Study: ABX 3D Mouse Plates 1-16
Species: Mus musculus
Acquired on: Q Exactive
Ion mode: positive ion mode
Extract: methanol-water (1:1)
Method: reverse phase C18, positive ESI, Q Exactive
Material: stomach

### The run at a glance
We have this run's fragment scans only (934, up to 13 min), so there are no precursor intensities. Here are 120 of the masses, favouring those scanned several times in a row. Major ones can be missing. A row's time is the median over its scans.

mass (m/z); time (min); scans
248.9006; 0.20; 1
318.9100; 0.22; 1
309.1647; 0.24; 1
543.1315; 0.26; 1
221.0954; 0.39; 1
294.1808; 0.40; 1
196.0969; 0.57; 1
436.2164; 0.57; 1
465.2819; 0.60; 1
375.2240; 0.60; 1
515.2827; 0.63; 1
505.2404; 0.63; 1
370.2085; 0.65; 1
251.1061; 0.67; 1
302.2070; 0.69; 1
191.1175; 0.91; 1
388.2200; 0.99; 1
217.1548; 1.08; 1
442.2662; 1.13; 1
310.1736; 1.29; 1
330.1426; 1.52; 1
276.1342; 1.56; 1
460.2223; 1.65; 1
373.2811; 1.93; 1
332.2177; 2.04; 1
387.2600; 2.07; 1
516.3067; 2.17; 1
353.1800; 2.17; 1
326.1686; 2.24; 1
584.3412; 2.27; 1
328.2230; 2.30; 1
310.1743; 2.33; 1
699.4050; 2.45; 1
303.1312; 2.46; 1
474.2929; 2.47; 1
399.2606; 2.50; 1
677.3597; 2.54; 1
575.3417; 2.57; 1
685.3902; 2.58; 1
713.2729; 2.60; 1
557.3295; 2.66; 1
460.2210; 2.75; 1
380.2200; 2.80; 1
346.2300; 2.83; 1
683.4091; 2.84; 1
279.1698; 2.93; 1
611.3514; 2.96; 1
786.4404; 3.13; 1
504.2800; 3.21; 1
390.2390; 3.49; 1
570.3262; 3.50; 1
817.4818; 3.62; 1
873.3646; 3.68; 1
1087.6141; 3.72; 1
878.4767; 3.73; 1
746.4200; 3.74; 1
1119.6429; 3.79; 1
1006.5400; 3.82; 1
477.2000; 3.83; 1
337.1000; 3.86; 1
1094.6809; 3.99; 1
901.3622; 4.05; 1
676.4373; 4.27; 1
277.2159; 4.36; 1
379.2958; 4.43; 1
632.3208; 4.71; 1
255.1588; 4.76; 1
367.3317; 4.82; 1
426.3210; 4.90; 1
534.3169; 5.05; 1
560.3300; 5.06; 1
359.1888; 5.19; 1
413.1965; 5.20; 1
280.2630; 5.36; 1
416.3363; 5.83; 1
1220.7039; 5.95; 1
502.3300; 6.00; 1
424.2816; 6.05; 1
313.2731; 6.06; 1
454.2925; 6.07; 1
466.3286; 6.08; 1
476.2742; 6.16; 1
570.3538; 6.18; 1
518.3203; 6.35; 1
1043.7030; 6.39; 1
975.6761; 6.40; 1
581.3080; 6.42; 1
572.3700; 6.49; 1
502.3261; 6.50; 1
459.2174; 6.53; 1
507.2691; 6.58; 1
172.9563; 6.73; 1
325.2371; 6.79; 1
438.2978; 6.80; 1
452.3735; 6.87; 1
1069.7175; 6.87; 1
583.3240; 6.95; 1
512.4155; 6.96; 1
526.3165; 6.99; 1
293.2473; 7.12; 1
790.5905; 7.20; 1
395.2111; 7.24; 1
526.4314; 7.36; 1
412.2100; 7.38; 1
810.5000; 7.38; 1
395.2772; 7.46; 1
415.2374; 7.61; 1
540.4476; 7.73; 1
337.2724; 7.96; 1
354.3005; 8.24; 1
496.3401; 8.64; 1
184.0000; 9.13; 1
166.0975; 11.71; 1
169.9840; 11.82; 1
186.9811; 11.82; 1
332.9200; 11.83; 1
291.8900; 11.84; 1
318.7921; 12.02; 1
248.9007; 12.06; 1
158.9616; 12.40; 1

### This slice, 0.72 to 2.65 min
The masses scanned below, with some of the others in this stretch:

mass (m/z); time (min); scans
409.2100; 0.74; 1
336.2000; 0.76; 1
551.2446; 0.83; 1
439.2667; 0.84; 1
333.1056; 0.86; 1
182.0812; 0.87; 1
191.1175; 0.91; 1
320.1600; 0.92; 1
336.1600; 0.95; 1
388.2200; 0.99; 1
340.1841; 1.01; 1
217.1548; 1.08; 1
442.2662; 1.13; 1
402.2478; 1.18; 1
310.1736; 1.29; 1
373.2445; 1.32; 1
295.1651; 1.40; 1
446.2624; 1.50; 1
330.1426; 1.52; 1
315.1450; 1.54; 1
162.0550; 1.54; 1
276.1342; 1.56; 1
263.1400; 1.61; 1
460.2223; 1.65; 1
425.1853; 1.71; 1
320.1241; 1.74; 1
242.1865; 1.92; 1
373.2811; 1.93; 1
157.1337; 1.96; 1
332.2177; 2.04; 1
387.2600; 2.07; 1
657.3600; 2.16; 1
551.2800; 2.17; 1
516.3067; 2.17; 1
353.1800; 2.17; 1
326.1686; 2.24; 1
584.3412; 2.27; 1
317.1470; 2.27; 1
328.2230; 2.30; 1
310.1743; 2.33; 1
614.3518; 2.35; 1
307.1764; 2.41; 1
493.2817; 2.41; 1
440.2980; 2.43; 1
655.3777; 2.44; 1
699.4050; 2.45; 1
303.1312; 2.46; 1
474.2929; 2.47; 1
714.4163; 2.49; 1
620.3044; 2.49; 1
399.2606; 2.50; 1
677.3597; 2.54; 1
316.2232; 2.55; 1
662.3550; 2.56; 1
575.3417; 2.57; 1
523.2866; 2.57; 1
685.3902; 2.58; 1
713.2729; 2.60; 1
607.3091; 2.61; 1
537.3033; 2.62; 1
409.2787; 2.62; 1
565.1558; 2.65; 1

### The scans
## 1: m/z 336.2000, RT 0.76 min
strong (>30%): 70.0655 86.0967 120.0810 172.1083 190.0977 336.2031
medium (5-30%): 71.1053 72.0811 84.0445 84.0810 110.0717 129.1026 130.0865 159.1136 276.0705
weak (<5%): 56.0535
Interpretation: By mass alone: 172.1083 C7H14N3O2+, 130.0865 C6H12NO2+, 129.1026 C6H13N2O+, 120.0810 C8H10N+, 86.0967 C5H12N+, 84.0810 C5H10N+, 84.0445 C4H6NO+, 72.0811 C4H10N+, 70.0655 C4H8N+.

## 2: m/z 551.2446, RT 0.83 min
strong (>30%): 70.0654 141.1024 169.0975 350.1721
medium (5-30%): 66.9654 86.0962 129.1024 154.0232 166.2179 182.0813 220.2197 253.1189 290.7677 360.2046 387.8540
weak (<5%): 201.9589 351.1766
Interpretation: C24H35N6O9+; most likely C24H34N6O9 as [M+H]+. No structure assigned. Confidence 0.97. Class: Polypeptides.
Fragment ions:
350.1721 C17H24N3O5+
182.0813 C9H12NO3+
169.0975 C8H13N2O2+
141.1024 C7H13N2O+
129.1024 C6H13N2O+
86.0962 C5H12N+
70.0654 C4H8N+

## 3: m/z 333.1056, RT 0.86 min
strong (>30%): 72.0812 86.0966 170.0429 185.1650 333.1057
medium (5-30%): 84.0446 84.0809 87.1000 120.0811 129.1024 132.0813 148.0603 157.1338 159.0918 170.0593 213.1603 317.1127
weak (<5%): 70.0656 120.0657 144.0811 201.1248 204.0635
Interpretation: C14H18N2NaO6+; most likely C14H18N2O6 as [M+Na]+. No structure assigned. Confidence 0.90. Class: Carboxylic acids and derivatives.
Fragment ions:
333.1057 precursor
204.0635 C9H11NNaO3+
201.1248 C12H18NaO+
170.0593 C11H8NO+
170.0429 C5H9NNaO4+
159.0918 C10H11N2+
148.0603 C5H10NO4+
144.0811 C10H10N+
132.0813 C9H10N+
129.1024 C6H13N2O+
120.0811 C8H10N+
86.0966 C5H12N+
84.0809 C5H10N+
84.0446 C4H6NO+
72.0812 C4H10N+
70.0656 C4H8N+

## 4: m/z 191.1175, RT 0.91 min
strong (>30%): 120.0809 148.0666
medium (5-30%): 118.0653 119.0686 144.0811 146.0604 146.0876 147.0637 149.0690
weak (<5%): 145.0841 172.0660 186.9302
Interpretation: C11H15N2O+; most likely C11H14N2O as [M+H]+. No structure assigned. Confidence 0.90.
Fragment ions:
146.0604 C9H8NO+
144.0811 C10H10N+
120.0809 C8H10N+
118.0653 C8H8N+

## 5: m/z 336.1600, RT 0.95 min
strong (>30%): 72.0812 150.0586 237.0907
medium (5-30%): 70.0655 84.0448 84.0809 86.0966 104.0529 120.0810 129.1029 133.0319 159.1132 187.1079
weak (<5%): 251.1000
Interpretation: C13H26N3O5S+; most likely C13H25N3O5S as [M+H]+. No structure assigned. Confidence 0.98. Class: Polypeptides.
Fragment ions:
237.0907 C8H17N2O4S+
187.1079 C8H15N2O3+
159.1132 C7H15N2O2+
150.0586 C5H12NO2S+
133.0319 C5H9O2S+
129.1029 C6H13N2O+
120.0810 C8H10N+
104.0529 C4H10NS+
86.0966 C5H12N+
84.0809 C5H10N+
84.0448 C4H6NO+
72.0812 C4H10N+
70.0655 C4H8N+
Structure candidates for C13H25N3O5S [M+H]+, most likely first:
49% Val-Ser-Met, CSCCC(NC(=O)C(CO)NC(=O)C(N)C(C)C)C(=O)O
51% other

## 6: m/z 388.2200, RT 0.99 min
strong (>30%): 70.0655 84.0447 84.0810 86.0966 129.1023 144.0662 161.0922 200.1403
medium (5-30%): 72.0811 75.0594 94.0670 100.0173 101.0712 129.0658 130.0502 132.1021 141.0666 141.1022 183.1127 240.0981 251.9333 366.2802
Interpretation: C16H30N5O6+; most likely C16H29N5O6 as [M+H]+. No structure assigned. Confidence 0.94.
Fragment ions:
240.0981 C10H14N3O4+
200.1403 C9H18N3O2+
183.1127 C9H15N2O2+
161.0922 C6H13N2O3+
144.0662 C6H10NO3+
141.1022 C7H13N2O+
141.0666 C6H9N2O2+
132.1021 C6H14NO2+
130.0502 C5H8NO3+
129.1023 C6H13N2O+
129.0658 C5H9N2O2+
101.0712 C4H9N2O+
86.0966 C5H12N+
84.0810 C5H10N+
84.0447 C4H6NO+
72.0811 C4H10N+
70.0655 C4H8N+

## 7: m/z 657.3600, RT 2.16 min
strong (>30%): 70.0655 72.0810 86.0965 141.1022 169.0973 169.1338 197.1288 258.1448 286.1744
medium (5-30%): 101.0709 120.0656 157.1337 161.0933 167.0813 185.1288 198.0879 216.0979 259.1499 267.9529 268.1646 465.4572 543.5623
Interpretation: C28H49N8O10+; most likely C28H48N8O10 as [M+H]+. No structure assigned. Confidence 0.88.
Fragment ions:
286.1744 C11H22N6O3+•
268.1646 C11H20N6O2+•
258.1448 C11H20N3O4+
216.0979 C8H14N3O4+
198.0879 C8H12N3O3+
197.1288 C10H17N2O2+
185.1288 C9H17N2O2+
169.1338 C9H17N2O+
169.0973 C8H13N2O2+
167.0813 C8H11N2O2+
157.1337 C8H17N2O+
141.1022 C7H13N2O+
120.0656 C4H10NO3+
101.0709 C4H9N2O+
86.0965 C5H12N+
72.0810 C4H10N+
70.0655 C4H8N+
Structure candidates for C28H48N8O10 [M+H]+, most likely first:
17% CC(C)CC(NC(=O)C(C)N)C(=O)NC(C(=O)NC(CC(N)=O)C(=O)N1CCCC1C(=O)NC(C)C(=O)NC(C)C(=O)O)C(C)O (in silico)
83% other

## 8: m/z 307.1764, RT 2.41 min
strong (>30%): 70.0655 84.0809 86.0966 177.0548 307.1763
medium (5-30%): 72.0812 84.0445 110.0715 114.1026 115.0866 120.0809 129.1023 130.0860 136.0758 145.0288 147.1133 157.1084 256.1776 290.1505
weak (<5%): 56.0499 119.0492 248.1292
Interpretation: Likely Feruloyl agmatine, COc1cc(C=CC(=O)NCCCCNC(=N)N)ccc1O or a close isomer (C15H22N4O3, [M+H]+). Confidence 0.81.
Fragment ions:
307.1763 precursor
290.1505 C15H20N3O3+
248.1292 C14H18NO3+
177.0548 C10H9O3+
157.1084 C6H13N4O+
147.1133 C6H15N2O2+
145.0288 C9H5O2+
136.0758 C8H10NO+
130.0860 C6H12NO2+
129.1023 C6H13N2O+
120.0809 C8H10N+
119.0492 C8H7O+
115.0866 C5H11N2O+
114.1026 C5H12N3+
110.0715 C5H8N3+
86.0966 C5H12N+
84.0809 C5H10N+
84.0445 C4H6NO+
72.0812 C4H10N+
70.0655 C4H8N+
Structure candidates for C15H22N4O3 [M+H]+, most likely first:
27% Feruloyl agmatine, COc1cc(C=CC(=O)NCCCCNC(=N)N)ccc1O
73% other

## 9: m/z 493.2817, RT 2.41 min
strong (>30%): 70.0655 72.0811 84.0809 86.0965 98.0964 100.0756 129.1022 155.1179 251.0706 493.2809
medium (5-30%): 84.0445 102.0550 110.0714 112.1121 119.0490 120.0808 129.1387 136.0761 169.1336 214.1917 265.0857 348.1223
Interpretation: Tentative composition C28H37N4O4+. Confidence 0.50.
Fragment ions:
493.2809 precursor
265.0857 C17H13O3+
251.0706 C16H11O3+
214.1917 C11H24N3O+
169.1336 C9H17N2O+
155.1179 C8H15N2O+
136.0761 C8H10NO+
129.1387 C7H17N2+
129.1022 C6H13N2O+
120.0808 C8H10N+
119.0490 C8H7O+
112.1121 C7H14N+
110.0714 C5H8N3+
102.0550 C4H8NO2+
100.0756 C5H10NO+
98.0964 C6H12N+
86.0965 C5H12N+
84.0809 C5H10N+
84.0445 C4H6NO+
72.0811 C4H10N+
70.0655 C4H8N+
Structure candidates for C28H36N4O4 [M+H]+, most likely first:
21% O=C1C2c3cc(ccc3OC2c2ccc(O)cc2)C2CC(O)=NCCCN1CCCCNCCCN2
79% other

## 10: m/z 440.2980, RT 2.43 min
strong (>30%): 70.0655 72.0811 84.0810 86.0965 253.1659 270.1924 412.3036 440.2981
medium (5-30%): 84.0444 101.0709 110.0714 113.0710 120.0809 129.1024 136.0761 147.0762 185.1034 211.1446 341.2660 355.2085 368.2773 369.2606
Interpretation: Tentative composition C20H38N7O4+. Another ion of the same compound would help confirm this. Confidence 0.60.
Fragment ions:
440.2981 precursor
412.3036 C19H38N7O3+
369.2606 C17H33N6O3+
368.2773 C17H34N7O2+
355.2085 C15H27N6O4+
341.2660 C16H33N6O2+
270.1924 C12H24N5O2+
253.1659 C12H21N4O2+
211.1446 C11H19N2O2+
185.1034 C7H13N4O2+
147.0762 C5H11N2O3+
136.0761 C8H10NO+
129.1024 C6H13N2O+
120.0809 C8H10N+
113.0710 C5H9N2O+
110.0714 C5H8N3+
101.0709 C4H9N2O+
86.0965 C5H12N+
84.0810 C5H10N+
84.0444 C4H6NO+
72.0811 C4H10N+
70.0655 C4H8N+

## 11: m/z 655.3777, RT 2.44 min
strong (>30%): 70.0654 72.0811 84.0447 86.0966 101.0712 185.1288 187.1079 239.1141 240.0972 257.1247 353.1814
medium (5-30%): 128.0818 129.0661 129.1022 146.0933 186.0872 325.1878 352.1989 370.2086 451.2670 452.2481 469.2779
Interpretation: Tentative composition C29H51N8O9+. Confidence 0.69.
Fragment ions:
469.2779 C21H37N6O6+
352.1989 C16H26N5O4+
257.1247 C10H17N4O4+
240.0972 C10H14N3O4+
239.1141 C10H15N4O3+
187.1079 C8H15N2O3+
186.0872 C7H12N3O3+
185.1288 C9H17N2O2+
146.0933 C5H12N3O2+
129.1022 C6H13N2O+
129.0661 C5H9N2O2+
128.0818 C5H10N3O+
101.0712 C4H9N2O+
86.0966 C5H12N+
84.0447 C4H6NO+
72.0811 C4H10N+
70.0654 C4H8N+

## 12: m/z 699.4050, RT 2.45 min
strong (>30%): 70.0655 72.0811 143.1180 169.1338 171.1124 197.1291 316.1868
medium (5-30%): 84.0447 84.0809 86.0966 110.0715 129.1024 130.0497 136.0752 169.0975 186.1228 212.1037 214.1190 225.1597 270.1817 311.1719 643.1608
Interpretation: By mass alone: 169.1338 C9H17N2O+, 169.0975 C8H13N2O2+, 143.1180 C7H15N2O+, 130.0497 C5H8NO3+, 129.1024 C6H13N2O+, 110.0715 C5H8N3+, 86.0966 C5H12N+, 84.0809 C5H10N+, 84.0447 C4H6NO+, 72.0811 C4H10N+, 70.0655 C4H8N+.

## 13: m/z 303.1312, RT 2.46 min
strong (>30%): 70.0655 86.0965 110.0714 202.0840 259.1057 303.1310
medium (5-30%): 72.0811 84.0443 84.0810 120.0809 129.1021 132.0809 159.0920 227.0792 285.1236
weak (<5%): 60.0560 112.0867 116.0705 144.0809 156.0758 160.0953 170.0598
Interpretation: C14H20N2NaO4+; most likely C14H20N2O4 as [M+Na]+. No structure assigned. Confidence 0.80.
Fragment ions:
303.1310 precursor
259.1057 C12H16N2NaO3+
227.0792 C11H12N2NaO2+
202.0840 C10H13NNaO2+
170.0598 C11H8NO+
159.0920 C10H11N2+
144.0809 C10H10N+
132.0809 C9H10N+
129.1021 C6H13N2O+
120.0809 C8H10N+
116.0705 C5H10NO2+
86.0965 C5H12N+
84.0810 C5H10N+
84.0443 C4H6NO+
72.0811 C4H10N+
70.0655 C4H8N+
Structure candidates for C14H20N2O4 [M+Na]+, most likely first:
17% COC(=O)C(Cc1ccccc1)NC(=O)C(N)C(C)O (in silico)
83% other

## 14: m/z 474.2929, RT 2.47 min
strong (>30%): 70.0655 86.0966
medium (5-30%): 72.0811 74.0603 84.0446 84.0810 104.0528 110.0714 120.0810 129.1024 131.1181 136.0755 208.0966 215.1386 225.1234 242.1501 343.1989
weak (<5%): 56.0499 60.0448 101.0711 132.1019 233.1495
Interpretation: C21H40N5O7+; most likely C21H39N5O7 as [M+H]+. No structure assigned. Confidence 0.84.
Fragment ions:
343.1989 C15H27N4O5+
242.1501 C11H20N3O3+
225.1234 C11H17N2O3+
215.1386 C10H19N2O3+
208.0966 C11H14NO3+
136.0755 C8H10NO+
132.1019 C6H14NO2+
131.1181 C6H15N2O+
129.1024 C6H13N2O+
120.0810 C8H10N+
110.0714 C5H8N3+
101.0711 C4H9N2O+
86.0966 C5H12N+
84.0810 C5H10N+
84.0446 C4H6NO+
74.0603 C3H8NO+
72.0811 C4H10N+
70.0655 C4H8N+
56.0499 C3H6N+
Structure candidates for C21H39N5O7 [M+H]+, most likely first:
5% CC(C)CC(N)C(=O)NC(CC(=O)O)C(=O)NC(CCCCN)C(=O)NC(C(=O)O)C(C)C (in silico)
5% CC(C)CC(N)C(=O)NC(CC(=O)O)C(=O)NC(C(=O)NC(CCCCN)C(=O)O)C(C)C (in silico)
90% other

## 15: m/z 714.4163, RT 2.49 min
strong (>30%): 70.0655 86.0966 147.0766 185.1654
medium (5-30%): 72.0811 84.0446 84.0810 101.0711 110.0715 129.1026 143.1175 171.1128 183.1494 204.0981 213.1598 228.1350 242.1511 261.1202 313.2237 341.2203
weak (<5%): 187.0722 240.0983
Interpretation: Tentative composition C31H56N9O10+. Confidence 0.69.
Fragment ions:
341.2203 C17H25N8+
313.2237 C15H29N4O3+
242.1511 C11H20N3O3+
240.0983 C10H14N3O4+
228.1350 C10H18N3O3+
213.1598 C11H21N2O2+
204.0981 C7H14N3O4+
185.1654 C10H21N2O+
183.1494 C10H19N2O+
171.1128 C8H15N2O2+
147.0766 C5H11N2O3+
143.1175 C7H15N2O+
129.1026 C6H13N2O+
110.0715 C5H8N3+
101.0711 C4H9N2O+
86.0966 C5H12N+
84.0810 C5H10N+
84.0446 C4H6NO+
72.0811 C4H10N+
70.0655 C4H8N+

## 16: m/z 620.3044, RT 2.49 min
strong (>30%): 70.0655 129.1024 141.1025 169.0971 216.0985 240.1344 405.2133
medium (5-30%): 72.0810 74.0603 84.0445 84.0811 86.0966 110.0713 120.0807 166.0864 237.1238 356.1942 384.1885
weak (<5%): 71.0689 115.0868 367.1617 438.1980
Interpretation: C28H42N7O9+; most likely C28H41N7O9 as [M+H]+. No structure assigned. Confidence 0.80.
Fragment ions:
438.1980 C19H28N5O7+
384.1885 C16H26N5O6+
367.1617 C16H23N4O6+
356.1942 C15H26N5O5+
240.1344 C11H18N3O3+
237.1238 C12H17N2O3+
169.0971 C8H13N2O2+
166.0864 C9H12NO2+
141.1025 C7H13N2O+
129.1024 C6H13N2O+
120.0807 C8H10N+
115.0868 C5H11N2O+
110.0713 C5H8N3+
86.0966 C5H12N+
84.0811 C5H10N+
84.0445 C4H6NO+
74.0603 C3H8NO+
72.0810 C4H10N+
70.0655 C4H8N+

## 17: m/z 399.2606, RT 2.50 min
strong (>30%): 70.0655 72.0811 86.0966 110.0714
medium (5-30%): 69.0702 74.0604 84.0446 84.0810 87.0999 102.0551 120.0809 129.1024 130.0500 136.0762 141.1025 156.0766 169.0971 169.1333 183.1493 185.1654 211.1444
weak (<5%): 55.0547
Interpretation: Tentatively CCC(C)C(NC(=O)C1CCCN1C(=O)C(NC(=O)C(C)N)C(C)C)C(=O)O or a related isomer (C19H34N4O5, [M+H]+). Confidence 0.51.
Fragment ions:
211.1444 C11H19N2O2+
185.1654 C10H21N2O+
183.1493 C10H19N2O+
169.1333 C9H17N2O+
169.0971 C8H13N2O2+
156.0766 C6H10N3O2+
141.1025 C7H13N2O+
136.0762 C8H10NO+
130.0500 C5H8NO3+
129.1024 C6H13N2O+
120.0809 C8H10N+
110.0714 C5H8N3+
102.0551 C4H8NO2+
86.0966 C5H12N+
84.0810 C5H10N+
84.0446 C4H6NO+
74.0604 C3H8NO+
72.0811 C4H10N+
70.0655 C4H8N+
69.0702 C5H9+
55.0547 C4H7+
Structure candidates for C19H34N4O5 [M+H]+, most likely first:
12% CCC(C)C(NC(=O)C1CCCN1C(=O)C(NC(=O)C(C)N)C(C)C)C(=O)O
4% CCC(C)C(NC(=O)C1CCCN1C(=O)C(C)NC(=O)C(N)C(C)C)C(=O)O (in silico)
84% other

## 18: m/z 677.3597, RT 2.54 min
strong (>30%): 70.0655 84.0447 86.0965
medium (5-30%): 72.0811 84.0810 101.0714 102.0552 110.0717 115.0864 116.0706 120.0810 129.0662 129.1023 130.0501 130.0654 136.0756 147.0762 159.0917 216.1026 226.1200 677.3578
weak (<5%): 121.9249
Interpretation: C29H50N8NaO9+; most likely C29H50N8O9 as [M+Na]+. No structure assigned. Another ion of the same compound would help confirm this. Confidence 0.81.
Fragment ions:
677.3578 precursor
226.1200 C13H17NNaO+
216.1026 C13H14NO2+
159.0917 C10H11N2+
147.0762 C5H11N2O3+
136.0756 C8H10NO+
130.0654 C9H8N+
130.0501 C5H8NO3+
129.1023 C6H13N2O+
129.0662 C5H9N2O2+
120.0810 C8H10N+
116.0706 C5H10NO2+
115.0864 C5H11N2O+
110.0717 C5H8N3+
102.0552 C4H8NO2+
101.0714 C4H9N2O+
86.0965 C5H12N+
84.0810 C5H10N+
84.0447 C4H6NO+
72.0811 C4H10N+
70.0655 C4H8N+

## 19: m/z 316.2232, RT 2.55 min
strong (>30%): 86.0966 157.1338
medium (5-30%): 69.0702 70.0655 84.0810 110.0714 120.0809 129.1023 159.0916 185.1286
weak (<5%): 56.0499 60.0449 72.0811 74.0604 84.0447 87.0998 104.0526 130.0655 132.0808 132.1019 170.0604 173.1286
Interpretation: Tentatively Ala-Leu-Ile, CCC(C)C(NC(=O)C(CC(C)C)NC(=O)C(C)N)C(=O)O or a related isomer (C15H29N3O4, [M+H]+). Confidence 0.51.
Fragment ions:
185.1286 C9H17N2O2+
159.0916 C10H11N2+
157.1338 C8H17N2O+
132.1019 C6H14NO2+
132.0808 C9H10N+
130.0655 C9H8N+
129.1023 C6H13N2O+
120.0809 C8H10N+
110.0714 C5H8N3+
86.0966 C5H12N+
84.0810 C5H10N+
72.0811 C4H10N+
70.0655 C4H8N+
69.0702 C5H9+

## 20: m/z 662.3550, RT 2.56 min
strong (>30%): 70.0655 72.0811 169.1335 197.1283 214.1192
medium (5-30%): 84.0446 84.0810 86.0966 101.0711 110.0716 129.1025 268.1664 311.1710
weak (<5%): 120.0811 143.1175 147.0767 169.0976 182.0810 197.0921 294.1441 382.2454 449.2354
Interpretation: By mass alone: 169.1335 C9H17N2O+, 129.1025 C6H13N2O+, 110.0716 C5H8N3+, 101.0711 C4H9N2O+, 86.0966 C5H12N+, 84.0810 C5H10N+, 84.0446 C4H6NO+, 72.0811 C4H10N+, 70.0655 C4H8N+.

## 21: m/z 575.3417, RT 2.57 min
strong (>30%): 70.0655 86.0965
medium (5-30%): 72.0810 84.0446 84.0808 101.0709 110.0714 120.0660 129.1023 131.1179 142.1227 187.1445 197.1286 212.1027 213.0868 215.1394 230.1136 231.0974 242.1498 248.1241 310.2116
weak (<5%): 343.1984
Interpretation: C25H47N6O9+; most likely C25H46N6O9 as [M+H]+. No structure assigned. Confidence 0.80.
Fragment ions:
343.1984 C15H27N4O5+
248.1241 C9H18N3O5+
242.1498 C11H20N3O3+
231.0974 C9H15N2O5+
230.1136 C9H16N3O4+
215.1394 C10H19N2O3+
213.0868 C9H13N2O4+
212.1027 C9H14N3O3+
197.1286 C10H17N2O2+
187.1445 C9H19N2O2+
142.1227 C8H16NO+
131.1179 C6H15N2O+
129.1023 C6H13N2O+
120.0660 C4H10NO3+
110.0714 C5H8N3+
101.0709 C4H9N2O+
86.0965 C5H12N+
84.0808 C5H10N+
84.0446 C4H6NO+
72.0810 C4H10N+
70.0655 C4H8N+
Structure candidates for C25H46N6O9 [M+H]+, most likely first:
5% CCC(C)C(N)C(=O)NC(C(=O)NC(CC(C)C)C(=O)NC(C(=O)NC(CCC(N)=O)C(=O)O)C(C)O)C(C)O
5% CC(C)CC(N)C(=O)NC(C(=O)NC(CC(C)C)C(=O)NC(CCC(N)=O)C(=O)NC(C(=O)O)C(C)O)C(C)O (in silico)
90% other

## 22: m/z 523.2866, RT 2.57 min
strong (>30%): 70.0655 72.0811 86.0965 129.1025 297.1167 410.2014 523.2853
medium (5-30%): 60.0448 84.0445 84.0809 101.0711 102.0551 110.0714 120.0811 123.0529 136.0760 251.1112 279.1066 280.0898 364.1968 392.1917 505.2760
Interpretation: Mass differences fit H2O to 505.2760. By mass alone: 136.0760 C8H10NO+, 129.1025 C6H13N2O+, 120.0811 C8H10N+, 110.0714 C5H8N3+, 102.0551 C4H8NO2+, 101.0711 C4H9N2O+, 86.0965 C5H12N+, 84.0809 C5H10N+, 84.0445 C4H6NO+, 72.0811 C4H10N+, 70.0655 C4H8N+, 60.0448 C2H6NO+. Candidate ion formulas, none certain: C24H39N6O7+ 0.11.

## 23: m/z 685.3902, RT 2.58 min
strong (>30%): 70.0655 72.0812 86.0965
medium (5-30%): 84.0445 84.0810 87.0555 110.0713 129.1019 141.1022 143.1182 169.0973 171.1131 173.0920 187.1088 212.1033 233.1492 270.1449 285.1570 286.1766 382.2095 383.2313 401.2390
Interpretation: By mass alone: 173.0920 C7H13N2O3+, 171.1131 C8H15N2O2+, 169.0973 C8H13N2O2+, 143.1182 C7H15N2O+, 141.1022 C7H13N2O+, 110.0713 C5H8N3+, 87.0555 C3H7N2O+, 86.0965 C5H12N+, 84.0810 C5H10N+, 84.0445 C4H6NO+, 72.0812 C4H10N+, 70.0655 C4H8N+.

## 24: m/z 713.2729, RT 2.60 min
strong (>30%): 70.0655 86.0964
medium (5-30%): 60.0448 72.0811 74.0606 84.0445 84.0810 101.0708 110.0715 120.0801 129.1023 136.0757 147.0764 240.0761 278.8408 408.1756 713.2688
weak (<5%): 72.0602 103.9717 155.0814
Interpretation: Tentative composition C31H42N6NaO12+. Another ion of the same compound would help confirm this. Confidence 0.72.
Fragment ions:
713.2688 precursor
155.0814 C7H11N2O2+
147.0764 C5H11N2O3+
136.0757 C8H10NO+
129.1023 C6H13N2O+
120.0801 C8H10N+
110.0715 C5H8N3+
101.0708 C4H9N2O+
86.0964 C5H12N+
84.0810 C5H10N+
84.0445 C4H6NO+
74.0606 C3H8NO+
72.0811 C4H10N+
70.0655 C4H8N+
60.0448 C2H6NO+

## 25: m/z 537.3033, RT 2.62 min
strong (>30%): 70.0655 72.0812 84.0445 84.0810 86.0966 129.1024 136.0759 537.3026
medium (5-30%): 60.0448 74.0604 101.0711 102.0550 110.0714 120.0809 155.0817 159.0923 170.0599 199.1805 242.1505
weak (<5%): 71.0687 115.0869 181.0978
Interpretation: Tentative composition C25H41N6O7+. Another ion of the same compound would help confirm this. Confidence 0.55.
Fragment ions:
537.3026 precursor
242.1505 C11H20N3O3+
199.1805 C11H23N2O+
170.0599 C11H8NO+
159.0923 C10H11N2+
155.0817 C7H11N2O2+
136.0759 C8H10NO+
129.1024 C6H13N2O+
120.0809 C8H10N+
110.0714 C5H8N3+
102.0550 C4H8NO2+
101.0711 C4H9N2O+
86.0966 C5H12N+
84.0810 C5H10N+
84.0445 C4H6NO+
74.0604 C3H8NO+
72.0812 C4H10N+
70.0655 C4H8N+
60.0448 C2H6NO+

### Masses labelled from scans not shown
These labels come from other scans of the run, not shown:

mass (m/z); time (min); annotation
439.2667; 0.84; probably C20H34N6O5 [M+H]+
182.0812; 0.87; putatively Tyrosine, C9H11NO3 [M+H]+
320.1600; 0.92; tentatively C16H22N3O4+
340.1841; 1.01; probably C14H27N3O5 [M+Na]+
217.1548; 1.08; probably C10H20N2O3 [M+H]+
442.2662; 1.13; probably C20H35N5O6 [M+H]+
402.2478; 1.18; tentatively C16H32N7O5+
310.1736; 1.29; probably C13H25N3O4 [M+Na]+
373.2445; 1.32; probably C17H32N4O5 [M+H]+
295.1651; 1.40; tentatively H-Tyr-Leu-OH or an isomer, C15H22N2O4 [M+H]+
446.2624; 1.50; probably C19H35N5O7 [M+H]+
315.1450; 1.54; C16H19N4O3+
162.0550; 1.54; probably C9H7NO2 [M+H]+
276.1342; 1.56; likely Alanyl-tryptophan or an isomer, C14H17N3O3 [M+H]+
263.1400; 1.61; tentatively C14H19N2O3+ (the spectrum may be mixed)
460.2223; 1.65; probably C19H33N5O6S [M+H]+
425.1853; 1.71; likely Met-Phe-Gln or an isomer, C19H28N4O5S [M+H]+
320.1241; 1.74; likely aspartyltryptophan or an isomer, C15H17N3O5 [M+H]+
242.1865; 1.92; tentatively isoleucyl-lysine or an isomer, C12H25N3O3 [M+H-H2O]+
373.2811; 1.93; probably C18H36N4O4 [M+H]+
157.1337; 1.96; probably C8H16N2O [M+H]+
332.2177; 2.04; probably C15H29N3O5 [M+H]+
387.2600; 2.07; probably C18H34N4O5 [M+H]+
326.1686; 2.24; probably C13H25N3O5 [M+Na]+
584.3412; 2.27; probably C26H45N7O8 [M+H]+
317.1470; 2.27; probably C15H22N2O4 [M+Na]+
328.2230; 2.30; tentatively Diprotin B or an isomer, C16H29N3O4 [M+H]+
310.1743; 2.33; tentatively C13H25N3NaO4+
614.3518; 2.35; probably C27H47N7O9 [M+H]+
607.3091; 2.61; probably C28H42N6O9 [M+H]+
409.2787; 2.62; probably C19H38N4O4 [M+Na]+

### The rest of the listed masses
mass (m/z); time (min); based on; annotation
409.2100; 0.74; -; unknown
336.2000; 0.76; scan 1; unknown
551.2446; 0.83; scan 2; probably C24H34N6O9 [M+H]+
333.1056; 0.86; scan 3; probably C14H18N2O6 [M+Na]+
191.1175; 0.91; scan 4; probably C11H14N2O [M+H]+
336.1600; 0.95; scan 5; probably C13H25N3O5S [M+H]+
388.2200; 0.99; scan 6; probably C16H29N5O6 [M+H]+
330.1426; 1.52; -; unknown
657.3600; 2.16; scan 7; probably C28H48N8O10 [M+H]+
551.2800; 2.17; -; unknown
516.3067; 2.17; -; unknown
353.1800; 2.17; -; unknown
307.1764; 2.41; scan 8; likely Feruloyl agmatine or an isomer, C15H22N4O3 [M+H]+
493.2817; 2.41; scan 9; tentatively C28H37N4O4+
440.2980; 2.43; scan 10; tentatively C20H38N7O4+
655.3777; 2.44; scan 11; tentatively C29H51N8O9+
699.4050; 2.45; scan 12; unknown
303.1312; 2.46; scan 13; probably C14H20N2O4 [M+Na]+
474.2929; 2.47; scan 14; probably C21H39N5O7 [M+H]+
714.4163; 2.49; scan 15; tentatively C31H56N9O10+
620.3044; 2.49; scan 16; probably C28H41N7O9 [M+H]+
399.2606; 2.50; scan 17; tentatively CCC(C)C(NC(=O)C1CCCN1C(=O)C(NC(=O)C(C)N)C(C)C)C(=O)O or an isomer, C19H34N4O5 [M+H]+
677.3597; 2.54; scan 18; probably C29H50N8O9 [M+Na]+
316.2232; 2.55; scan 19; tentatively Ala-Leu-Ile or an isomer, C15H29N3O4 [M+H]+
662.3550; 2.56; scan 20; unknown
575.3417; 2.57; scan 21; probably C25H46N6O9 [M+H]+
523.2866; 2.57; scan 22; unknown
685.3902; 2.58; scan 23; unknown
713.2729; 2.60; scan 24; tentatively C31H42N6NaO12+
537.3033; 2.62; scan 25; tentatively C25H41N6O7+
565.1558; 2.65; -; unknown